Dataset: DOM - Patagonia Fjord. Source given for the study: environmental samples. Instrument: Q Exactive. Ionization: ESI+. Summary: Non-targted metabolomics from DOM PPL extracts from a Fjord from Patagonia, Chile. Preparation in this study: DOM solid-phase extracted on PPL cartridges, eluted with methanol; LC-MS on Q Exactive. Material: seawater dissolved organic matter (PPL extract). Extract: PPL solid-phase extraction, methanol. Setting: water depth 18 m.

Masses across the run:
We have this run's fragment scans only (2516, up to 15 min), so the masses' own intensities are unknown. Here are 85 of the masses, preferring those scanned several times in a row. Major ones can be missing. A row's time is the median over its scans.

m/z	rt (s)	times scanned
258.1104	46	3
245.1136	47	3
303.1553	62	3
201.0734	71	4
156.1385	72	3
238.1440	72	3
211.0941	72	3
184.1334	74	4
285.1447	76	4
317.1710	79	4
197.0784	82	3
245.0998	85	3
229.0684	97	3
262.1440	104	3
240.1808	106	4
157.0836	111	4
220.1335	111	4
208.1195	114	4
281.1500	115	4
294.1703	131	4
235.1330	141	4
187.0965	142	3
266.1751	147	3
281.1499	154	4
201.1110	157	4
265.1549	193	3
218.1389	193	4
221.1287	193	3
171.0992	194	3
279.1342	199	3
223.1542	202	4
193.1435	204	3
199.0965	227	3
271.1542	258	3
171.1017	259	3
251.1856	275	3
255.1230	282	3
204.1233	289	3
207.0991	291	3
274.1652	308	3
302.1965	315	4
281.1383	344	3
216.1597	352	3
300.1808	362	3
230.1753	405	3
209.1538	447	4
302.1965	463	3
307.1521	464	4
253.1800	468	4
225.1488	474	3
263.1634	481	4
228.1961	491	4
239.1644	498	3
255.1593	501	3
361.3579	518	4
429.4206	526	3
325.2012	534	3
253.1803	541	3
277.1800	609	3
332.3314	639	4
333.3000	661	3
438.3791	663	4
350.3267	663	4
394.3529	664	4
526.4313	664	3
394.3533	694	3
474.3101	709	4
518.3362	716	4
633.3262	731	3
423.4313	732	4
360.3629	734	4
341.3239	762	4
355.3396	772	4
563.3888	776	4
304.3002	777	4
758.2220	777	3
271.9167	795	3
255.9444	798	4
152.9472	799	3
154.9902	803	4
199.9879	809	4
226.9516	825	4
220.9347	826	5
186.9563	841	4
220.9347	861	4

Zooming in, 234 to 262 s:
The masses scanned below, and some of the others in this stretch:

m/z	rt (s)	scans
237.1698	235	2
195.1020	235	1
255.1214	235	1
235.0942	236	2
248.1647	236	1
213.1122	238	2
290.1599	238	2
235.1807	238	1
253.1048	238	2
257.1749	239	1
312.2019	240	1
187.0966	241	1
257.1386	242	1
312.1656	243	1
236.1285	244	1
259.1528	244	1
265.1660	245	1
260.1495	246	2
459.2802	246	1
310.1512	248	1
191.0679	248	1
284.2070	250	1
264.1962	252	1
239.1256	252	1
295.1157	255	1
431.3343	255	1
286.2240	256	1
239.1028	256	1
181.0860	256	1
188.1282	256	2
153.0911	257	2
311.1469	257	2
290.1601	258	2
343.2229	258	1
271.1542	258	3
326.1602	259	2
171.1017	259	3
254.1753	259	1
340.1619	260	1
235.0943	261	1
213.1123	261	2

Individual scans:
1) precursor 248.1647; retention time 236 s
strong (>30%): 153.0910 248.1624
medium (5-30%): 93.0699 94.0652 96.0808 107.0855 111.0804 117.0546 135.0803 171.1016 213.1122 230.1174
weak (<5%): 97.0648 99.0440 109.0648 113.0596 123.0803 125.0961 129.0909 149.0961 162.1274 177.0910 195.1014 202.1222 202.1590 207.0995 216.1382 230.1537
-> Formula candidates: C15H22NO2+, score 0.85. Top candidate: [M+H]+ of C15H21NO2. If C15H22NO2+: fragment formulas: 230.1537 C15H20NO+, 216.1382 C14H18NO+, 202.1590 C14H20N+, 202.1222 C13H16NO+, 177.0910 C11H13O2+, 162.1274 C11H16N+, 153.0910 C9H13O2+, 149.0961 C10H13O+, 135.0803 C9H11O+, 129.0909 C7H13O2+, 125.0961 C8H13O+, 113.0596 C6H9O2+, 111.0804 C7H11O+, 109.0648 C7H9O+, 107.0855 C8H11+, 99.0440 C5H7O2+, 97.0648 C6H9O+, 96.0808 C6H10N+, 94.0652 C6H8N+, 93.0699 C7H9+.

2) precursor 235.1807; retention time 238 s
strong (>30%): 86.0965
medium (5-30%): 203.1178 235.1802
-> Likely formula C14H22N2O ([M+H]+, ion C14H23N2O+). Confidence 0.99.
Peak assignments: 86.0965 C5H12N+; 235.1802 C14H23N2O+ precursor

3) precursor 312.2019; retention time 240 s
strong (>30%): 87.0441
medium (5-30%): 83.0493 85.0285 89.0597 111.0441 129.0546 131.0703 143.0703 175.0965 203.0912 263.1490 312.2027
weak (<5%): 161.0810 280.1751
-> Likely formula C13H26O7 ([M+NH4]+, ion C13H30NO7+). Confidence 0.91.
Peak assignments: 83.0493 C5H7O+; 85.0285 C4H5O2+; 87.0441 C4H7O2+; 89.0597 C4H9O2+; 111.0441 C6H7O2+; 129.0546 C6H9O3+; 131.0703 C6H11O3+; 143.0703 C7H11O3+; 161.0810 C7H13O4+; 263.1490 C12H23O6+; 280.1751 C12H26NO6+ loss of CH4O; 312.2027 C13H30NO7+ precursor

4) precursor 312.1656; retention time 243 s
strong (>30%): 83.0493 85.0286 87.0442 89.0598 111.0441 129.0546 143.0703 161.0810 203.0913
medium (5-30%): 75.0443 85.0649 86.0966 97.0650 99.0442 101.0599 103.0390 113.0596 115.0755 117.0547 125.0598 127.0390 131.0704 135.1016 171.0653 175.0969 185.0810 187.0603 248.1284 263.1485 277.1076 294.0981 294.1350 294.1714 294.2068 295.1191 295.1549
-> Likely formula C12H22O8 ([M+NH4]+, ion C12H26NO8+). Confidence 0.99.
Peak assignments: 75.0443 C3H7O2+; 83.0493 C5H7O+; 85.0286 C4H5O2+; 85.0649 C5H9O+; 87.0442 C4H7O2+; 89.0598 C4H9O2+; 97.0650 C6H9O+; 99.0442 C5H7O2+; 101.0599 C5H9O2+; 103.0390 C4H7O3+; 111.0441 C6H7O2+; 113.0596 C6H9O2+; 115.0755 C6H11O2+; 117.0547 C5H9O3+; 125.0598 C7H9O2+; 127.0390 C6H7O3+; 129.0546 C6H9O3+; 131.0704 C6H11O3+; 135.1016 C6H15O3+; 143.0703 C7H11O3+; 161.0810 C7H13O4+; 171.0653 C8H11O4+; 175.0969 C8H15O4+; 185.0810 C9H13O4+; 203.0913 C9H15O5+

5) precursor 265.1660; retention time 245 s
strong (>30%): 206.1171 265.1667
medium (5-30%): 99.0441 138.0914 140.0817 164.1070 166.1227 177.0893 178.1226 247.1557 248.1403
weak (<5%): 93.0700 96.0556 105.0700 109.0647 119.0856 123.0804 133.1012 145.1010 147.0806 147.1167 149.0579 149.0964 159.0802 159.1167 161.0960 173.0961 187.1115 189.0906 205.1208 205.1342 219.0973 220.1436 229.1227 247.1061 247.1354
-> C13H21N4O2+ fits the precursor's mass; [M+H]+ of C13H20N4O2. Structure not assigned.
Peak assignments: 93.0700 C7H9+; 96.0556 C4H6N3+; 99.0441 C5H7O2+; 105.0700 C8H9+; 109.0647 C7H9O+; 119.0856 C9H11+; 138.0914 C8H12NO+; 140.0817 C6H10N3O+; 145.1010 C11H13+; 147.0806 C10H11O+; 147.1167 C11H15+; 149.0964 C10H13O+; 159.0802 C11H11O+; 161.0960 C11H13O+; 164.1070 C10H14NO+; 166.1227 C10H16NO+ loss of C3H5N3O; 177.0893 C9H11N3O+•; 178.1226 C11H16NO+ loss of C2H5N3O; 205.1342 C12H17N2O+ loss of CH4N2O; 206.1171 C12H16NO2+ loss of CH5N3; 220.1436 C12H18N3O+ loss of CH3NO; 247.1557 C13H19N4O+ loss of H2O; 248.1403 C13H18N3O2+ loss of NH3; 265.1667 C13H21N4O2+ precursor

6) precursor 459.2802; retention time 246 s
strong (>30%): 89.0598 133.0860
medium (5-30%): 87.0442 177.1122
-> Composition C20H43O11+; not identified further. Confidence 0.99.
Peak assignments: 87.0442 C4H7O2+; 89.0598 C4H9O2+; 177.1122 C8H17O4+

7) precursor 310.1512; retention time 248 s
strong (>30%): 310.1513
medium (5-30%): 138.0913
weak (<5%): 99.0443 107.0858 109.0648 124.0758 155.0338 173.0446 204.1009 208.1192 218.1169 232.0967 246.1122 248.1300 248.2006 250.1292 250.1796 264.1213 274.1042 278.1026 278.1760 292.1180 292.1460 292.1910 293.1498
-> Precursor loses C2H4O2 to 250.1292. Fragments with one fitting formula: 138.0913 C8H12NO+, 124.0758 C7H10NO+.

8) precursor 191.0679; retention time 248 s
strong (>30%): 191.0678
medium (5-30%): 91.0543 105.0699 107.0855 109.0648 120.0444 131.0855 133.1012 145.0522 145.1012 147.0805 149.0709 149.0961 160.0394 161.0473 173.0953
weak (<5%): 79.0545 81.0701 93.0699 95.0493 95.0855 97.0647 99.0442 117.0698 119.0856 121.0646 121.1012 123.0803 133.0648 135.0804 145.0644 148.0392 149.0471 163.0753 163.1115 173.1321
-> Best ion formula, uncertain: C9H12NaO3+. This ion alone may not settle the call.

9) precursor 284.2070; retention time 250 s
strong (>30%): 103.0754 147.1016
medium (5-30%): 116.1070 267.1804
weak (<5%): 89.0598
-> Likely formula C12H26O6 ([M+NH4]+, ion C12H30NO6+). Confidence 0.94.
Peak assignments: 89.0598 C4H9O2+; 103.0754 C5H11O2+; 147.1016 C7H15O3+; 267.1804 C12H27O6+ loss of NH3

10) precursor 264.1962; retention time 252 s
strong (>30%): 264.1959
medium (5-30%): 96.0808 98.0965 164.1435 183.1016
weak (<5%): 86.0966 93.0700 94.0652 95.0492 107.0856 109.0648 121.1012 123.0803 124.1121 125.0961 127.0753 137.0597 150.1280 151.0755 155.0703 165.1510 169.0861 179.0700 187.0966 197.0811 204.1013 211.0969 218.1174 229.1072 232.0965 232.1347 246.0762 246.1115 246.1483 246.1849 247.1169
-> Composition C16H26NO2+; not identified further. Confidence 0.99.
Peak assignments: 86.0966 C5H12N+; 93.0700 C7H9+; 94.0652 C6H8N+; 95.0492 C6H7O+; 96.0808 C6H10N+; 98.0965 C6H12N+; 107.0856 C8H11+; 109.0648 C7H9O+; 124.1121 C8H14N+; 125.0961 C8H13O+; 127.0753 C7H11O2+; 137.0597 C8H9O2+; 150.1280 C10H16N+; 151.0755 C9H11O2+; 164.1435 C11H18N+; 246.1849 C16H24NO+ loss of H2O; 264.1959 C16H26NO2+ precursor

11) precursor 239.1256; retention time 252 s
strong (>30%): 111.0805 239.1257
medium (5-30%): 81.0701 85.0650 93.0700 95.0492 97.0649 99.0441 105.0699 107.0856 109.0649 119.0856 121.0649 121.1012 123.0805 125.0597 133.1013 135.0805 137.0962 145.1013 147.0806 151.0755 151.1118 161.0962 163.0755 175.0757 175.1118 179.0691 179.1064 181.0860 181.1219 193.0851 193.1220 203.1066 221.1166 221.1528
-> Likely formula C11H20O4 ([M+Na]+, ion C11H20NaO4+). This ion alone may not settle the call. Confidence 0.71.
Peak assignments: 81.0701 C6H9+; 85.0650 C5H9O+; 93.0700 C7H9+; 95.0492 C6H7O+; 97.0649 C6H9O+; 99.0441 C5H7O2+; 105.0699 C8H9+; 107.0856 C8H11+; 109.0649 C7H9O+; 111.0805 C7H11O+; 119.0856 C9H11+; 121.0649 C8H9O+; 125.0597 C7H9O2+; 135.0805 C9H11O+; 137.0962 C9H13O+; 145.1013 C11H13+; 147.0806 C10H11O+; 151.0755 C9H11O2+; 151.1118 C10H15O+; 161.0962 C11H13O+; 179.1064 C11H15O2+; 181.1219 C11H17O2+; 239.1257 C11H20NaO4+ precursor

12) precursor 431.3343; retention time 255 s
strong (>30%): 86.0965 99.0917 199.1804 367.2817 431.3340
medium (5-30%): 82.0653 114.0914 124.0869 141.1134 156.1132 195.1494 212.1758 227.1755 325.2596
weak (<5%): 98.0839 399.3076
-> Best ion formula, uncertain: C20H43N6O4+. Confidence 0.84.
Peak assignments: 82.0653 C5H8N+; 86.0965 C5H12N+; 99.0917 C5H11N2+; 114.0914 C6H12NO+; 124.0869 C6H10N3+; 141.1134 C6H13N4+; 156.1132 C7H14N3O+; 195.1494 C11H19N2O+; 199.1804 C11H23N2O+; 212.1758 C11H22N3O+; 227.1755 C12H23N2O2+; 325.2596 C17H33N4O2+; 367.2817 C18H35N6O2+; 399.3076 C19H39N6O3+ loss of CH4O; 431.3340 C20H43N6O4+ precursor

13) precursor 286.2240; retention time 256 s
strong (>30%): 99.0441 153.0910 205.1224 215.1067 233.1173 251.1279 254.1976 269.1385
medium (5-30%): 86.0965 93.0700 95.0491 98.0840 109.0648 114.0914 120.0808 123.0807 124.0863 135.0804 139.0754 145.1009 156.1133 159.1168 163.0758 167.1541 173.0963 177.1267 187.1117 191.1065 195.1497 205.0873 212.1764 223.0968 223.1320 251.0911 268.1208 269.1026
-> Precursor loses CH4O to 254.1976. Fragments with one fitting formula: 167.1541 C10H19N2+, 156.1133 C7H14N3O+, 120.0808 C8H10N+, 93.0700 C7H9+, 86.0965 C5H12N+.

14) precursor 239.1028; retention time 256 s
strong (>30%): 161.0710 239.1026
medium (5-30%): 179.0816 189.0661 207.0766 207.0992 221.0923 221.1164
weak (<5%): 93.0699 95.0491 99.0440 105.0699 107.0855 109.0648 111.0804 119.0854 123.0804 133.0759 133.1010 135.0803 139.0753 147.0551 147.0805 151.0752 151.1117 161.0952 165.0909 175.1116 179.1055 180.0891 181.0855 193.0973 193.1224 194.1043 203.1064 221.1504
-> Likely formula C11H14N2O4 ([M+H]+, ion C11H15N2O4+). Confidence 0.92.
Possible structures for C11H14N2O4 [M+H]+ (probability): 3-[5-(3-methoxy-3-oxopropyl)pyrazin-2-yl]propanoic acid, COC(=O)CCc1cnc(CCC(=O)O)cn1, p=16%; not listed, p=84%
Peak assignments: 93.0699 C7H9+; 95.0491 C6H7O+; 99.0440 C5H7O2+; 105.0699 C8H9+; 107.0855 C8H11+; 109.0648 C7H9O+; 111.0804 C7H11O+; 119.0854 C9H11+; 133.0759 C8H9N2+; 135.0803 C9H11O+; 139.0753 C8H11O2+; 147.0551 C8H7N2O+ loss of C3H8O3; 147.0805 C10H11O+ loss of CH4N2O3; 151.0752 C9H11O2+ loss of C2H4N2O2; 151.1117 C10H15O+ loss of CN2O3; 161.0710 C9H9N2O+ loss of C2H6O3; 165.0909 C10H13O2+ loss of CH2N2O2; 179.0816 C9H11N2O2+ loss of C2H4O2; 180.0891 C9H12N2O2+•; 181.0855 C10H13O3+ loss of CH2N2O; 189.0661 C10H9N2O2+; 193.0973 C10H13N2O2+ loss of CH2O2; 207.0766 C10H11N2O3+ loss of CH4O; 221.0923 C11H13N2O3+ loss of H2O; 239.1026 C11H15N2O4+ precursor

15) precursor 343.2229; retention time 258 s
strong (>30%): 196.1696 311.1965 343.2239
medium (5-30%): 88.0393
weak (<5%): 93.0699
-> Precursor loses CH4O to 311.1965. Formula candidates: C17H31N2O5+, score 0.71. If C17H31N2O5+: fragment formulas: 311.1965 C16H27N2O4+, 196.1696 C12H22NO+, 93.0699 C7H9+, 88.0393 C3H6NO2+.

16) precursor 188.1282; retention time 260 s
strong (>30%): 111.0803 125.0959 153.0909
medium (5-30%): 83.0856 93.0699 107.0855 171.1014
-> Composition C9H18NO3+; not identified further. Confidence 1.00.
Peak assignments: 83.0856 C6H11+; 93.0699 C7H9+; 107.0855 C8H11+; 111.0803 C7H11O+ loss of C2H7NO2; 125.0959 C8H13O+ loss of CH5NO2; 153.0909 C9H13O2+ loss of H2O + NH3; 171.1014 C9H15O3+ loss of NH3

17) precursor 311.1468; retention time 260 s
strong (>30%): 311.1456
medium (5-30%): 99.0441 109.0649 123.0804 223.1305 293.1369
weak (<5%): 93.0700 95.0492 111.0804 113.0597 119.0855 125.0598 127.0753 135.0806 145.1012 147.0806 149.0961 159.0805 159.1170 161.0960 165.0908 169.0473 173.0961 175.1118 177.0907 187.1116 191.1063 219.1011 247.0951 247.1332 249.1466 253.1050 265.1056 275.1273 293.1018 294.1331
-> Best ion formula, uncertain: C14H24NaO6+. Confidence 0.84.
Peak assignments: 93.0700 C7H9+; 95.0492 C6H7O+; 99.0441 C5H7O2+; 109.0649 C7H9O+; 111.0804 C7H11O+; 113.0597 C6H9O2+; 119.0855 C9H11+; 125.0598 C7H9O2+; 127.0753 C7H11O2+; 135.0806 C9H11O+; 145.1012 C11H13+; 147.0806 C10H11O+; 149.0961 C10H13O+; 159.0805 C11H11O+; 159.1170 C12H15+; 161.0960 C11H13O+; 165.0908 C10H13O2+; 169.0473 C6H10NaO4+; 173.0961 C12H13O+; 175.1118 C12H15O+; 177.0907 C11H13O2+; 187.1116 C13H15O+; 191.1063 C12H15O2+; 219.1011 C13H15O3+; 223.1305 C11H20NaO3+ loss of C3H4O3; 249.1466 C13H22NaO3+ loss of CH2O3; 253.1050 C11H18NaO5+ loss of C3H6O; 265.1056 C12H18NaO5+ loss of C2H6O; 293.1369 C14H22NaO5+ loss of H2O; 311.1456 C14H24NaO6+ precursor

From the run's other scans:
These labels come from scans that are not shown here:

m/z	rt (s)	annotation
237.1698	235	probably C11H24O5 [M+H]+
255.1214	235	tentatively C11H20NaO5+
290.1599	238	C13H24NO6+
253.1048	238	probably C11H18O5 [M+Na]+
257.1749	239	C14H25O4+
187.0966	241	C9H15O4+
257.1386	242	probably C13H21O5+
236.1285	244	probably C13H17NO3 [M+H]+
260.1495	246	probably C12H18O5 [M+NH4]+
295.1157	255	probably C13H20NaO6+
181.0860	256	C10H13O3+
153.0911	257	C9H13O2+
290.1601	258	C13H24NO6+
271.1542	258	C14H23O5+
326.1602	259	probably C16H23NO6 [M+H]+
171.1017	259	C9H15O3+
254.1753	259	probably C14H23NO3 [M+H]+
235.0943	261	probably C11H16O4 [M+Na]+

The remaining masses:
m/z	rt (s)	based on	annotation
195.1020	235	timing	probably [M+H-2H2O]+ of the molecule that gives 253.1048 (C11H18O5)
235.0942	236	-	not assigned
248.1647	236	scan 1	not assigned
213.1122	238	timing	probably [M+H-H2O]+ of the molecule that gives 253.1048 (C11H18O5)
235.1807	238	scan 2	probably C14H22N2O [M+H]+
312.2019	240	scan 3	probably C13H26O7 [M+NH4]+
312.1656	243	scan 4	probably C12H22O8 [M+NH4]+
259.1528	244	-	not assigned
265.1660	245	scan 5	probably C13H20N4O2 [M+H]+
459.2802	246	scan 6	C20H43O11+, in a PEG-type series, so probably a contaminant
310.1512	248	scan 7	not assigned
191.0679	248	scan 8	tentatively C9H12NaO3+
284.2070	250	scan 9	probably C12H26O6 [M+NH4]+
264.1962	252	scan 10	C16H26NO2+
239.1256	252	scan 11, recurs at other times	probably C11H20O4 [M+Na]+ (perhaps background, or a peak's tail)
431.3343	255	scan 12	tentatively C20H43N6O4+
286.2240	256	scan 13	not assigned
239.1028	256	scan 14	probably C11H14N2O4 [M+H]+
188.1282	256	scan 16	C9H18NO3+
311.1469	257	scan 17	tentatively C14H24NaO6+
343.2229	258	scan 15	not assigned
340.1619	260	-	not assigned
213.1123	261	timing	probably [M+H]+ of the molecule that gives 235.0943 (C11H16O4)

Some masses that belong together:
- At 238 s, 3 masses probably come from one molecule, C11H18O5: 253.1048 [M+Na]+, 213.1122 [M+H-H2O]+ and 195.1020 [M+H-2H2O]+.
- At 261 s, 2 masses probably come from one molecule, C11H16O4: 235.0943 [M+Na]+ and 213.1123 [M+H]+.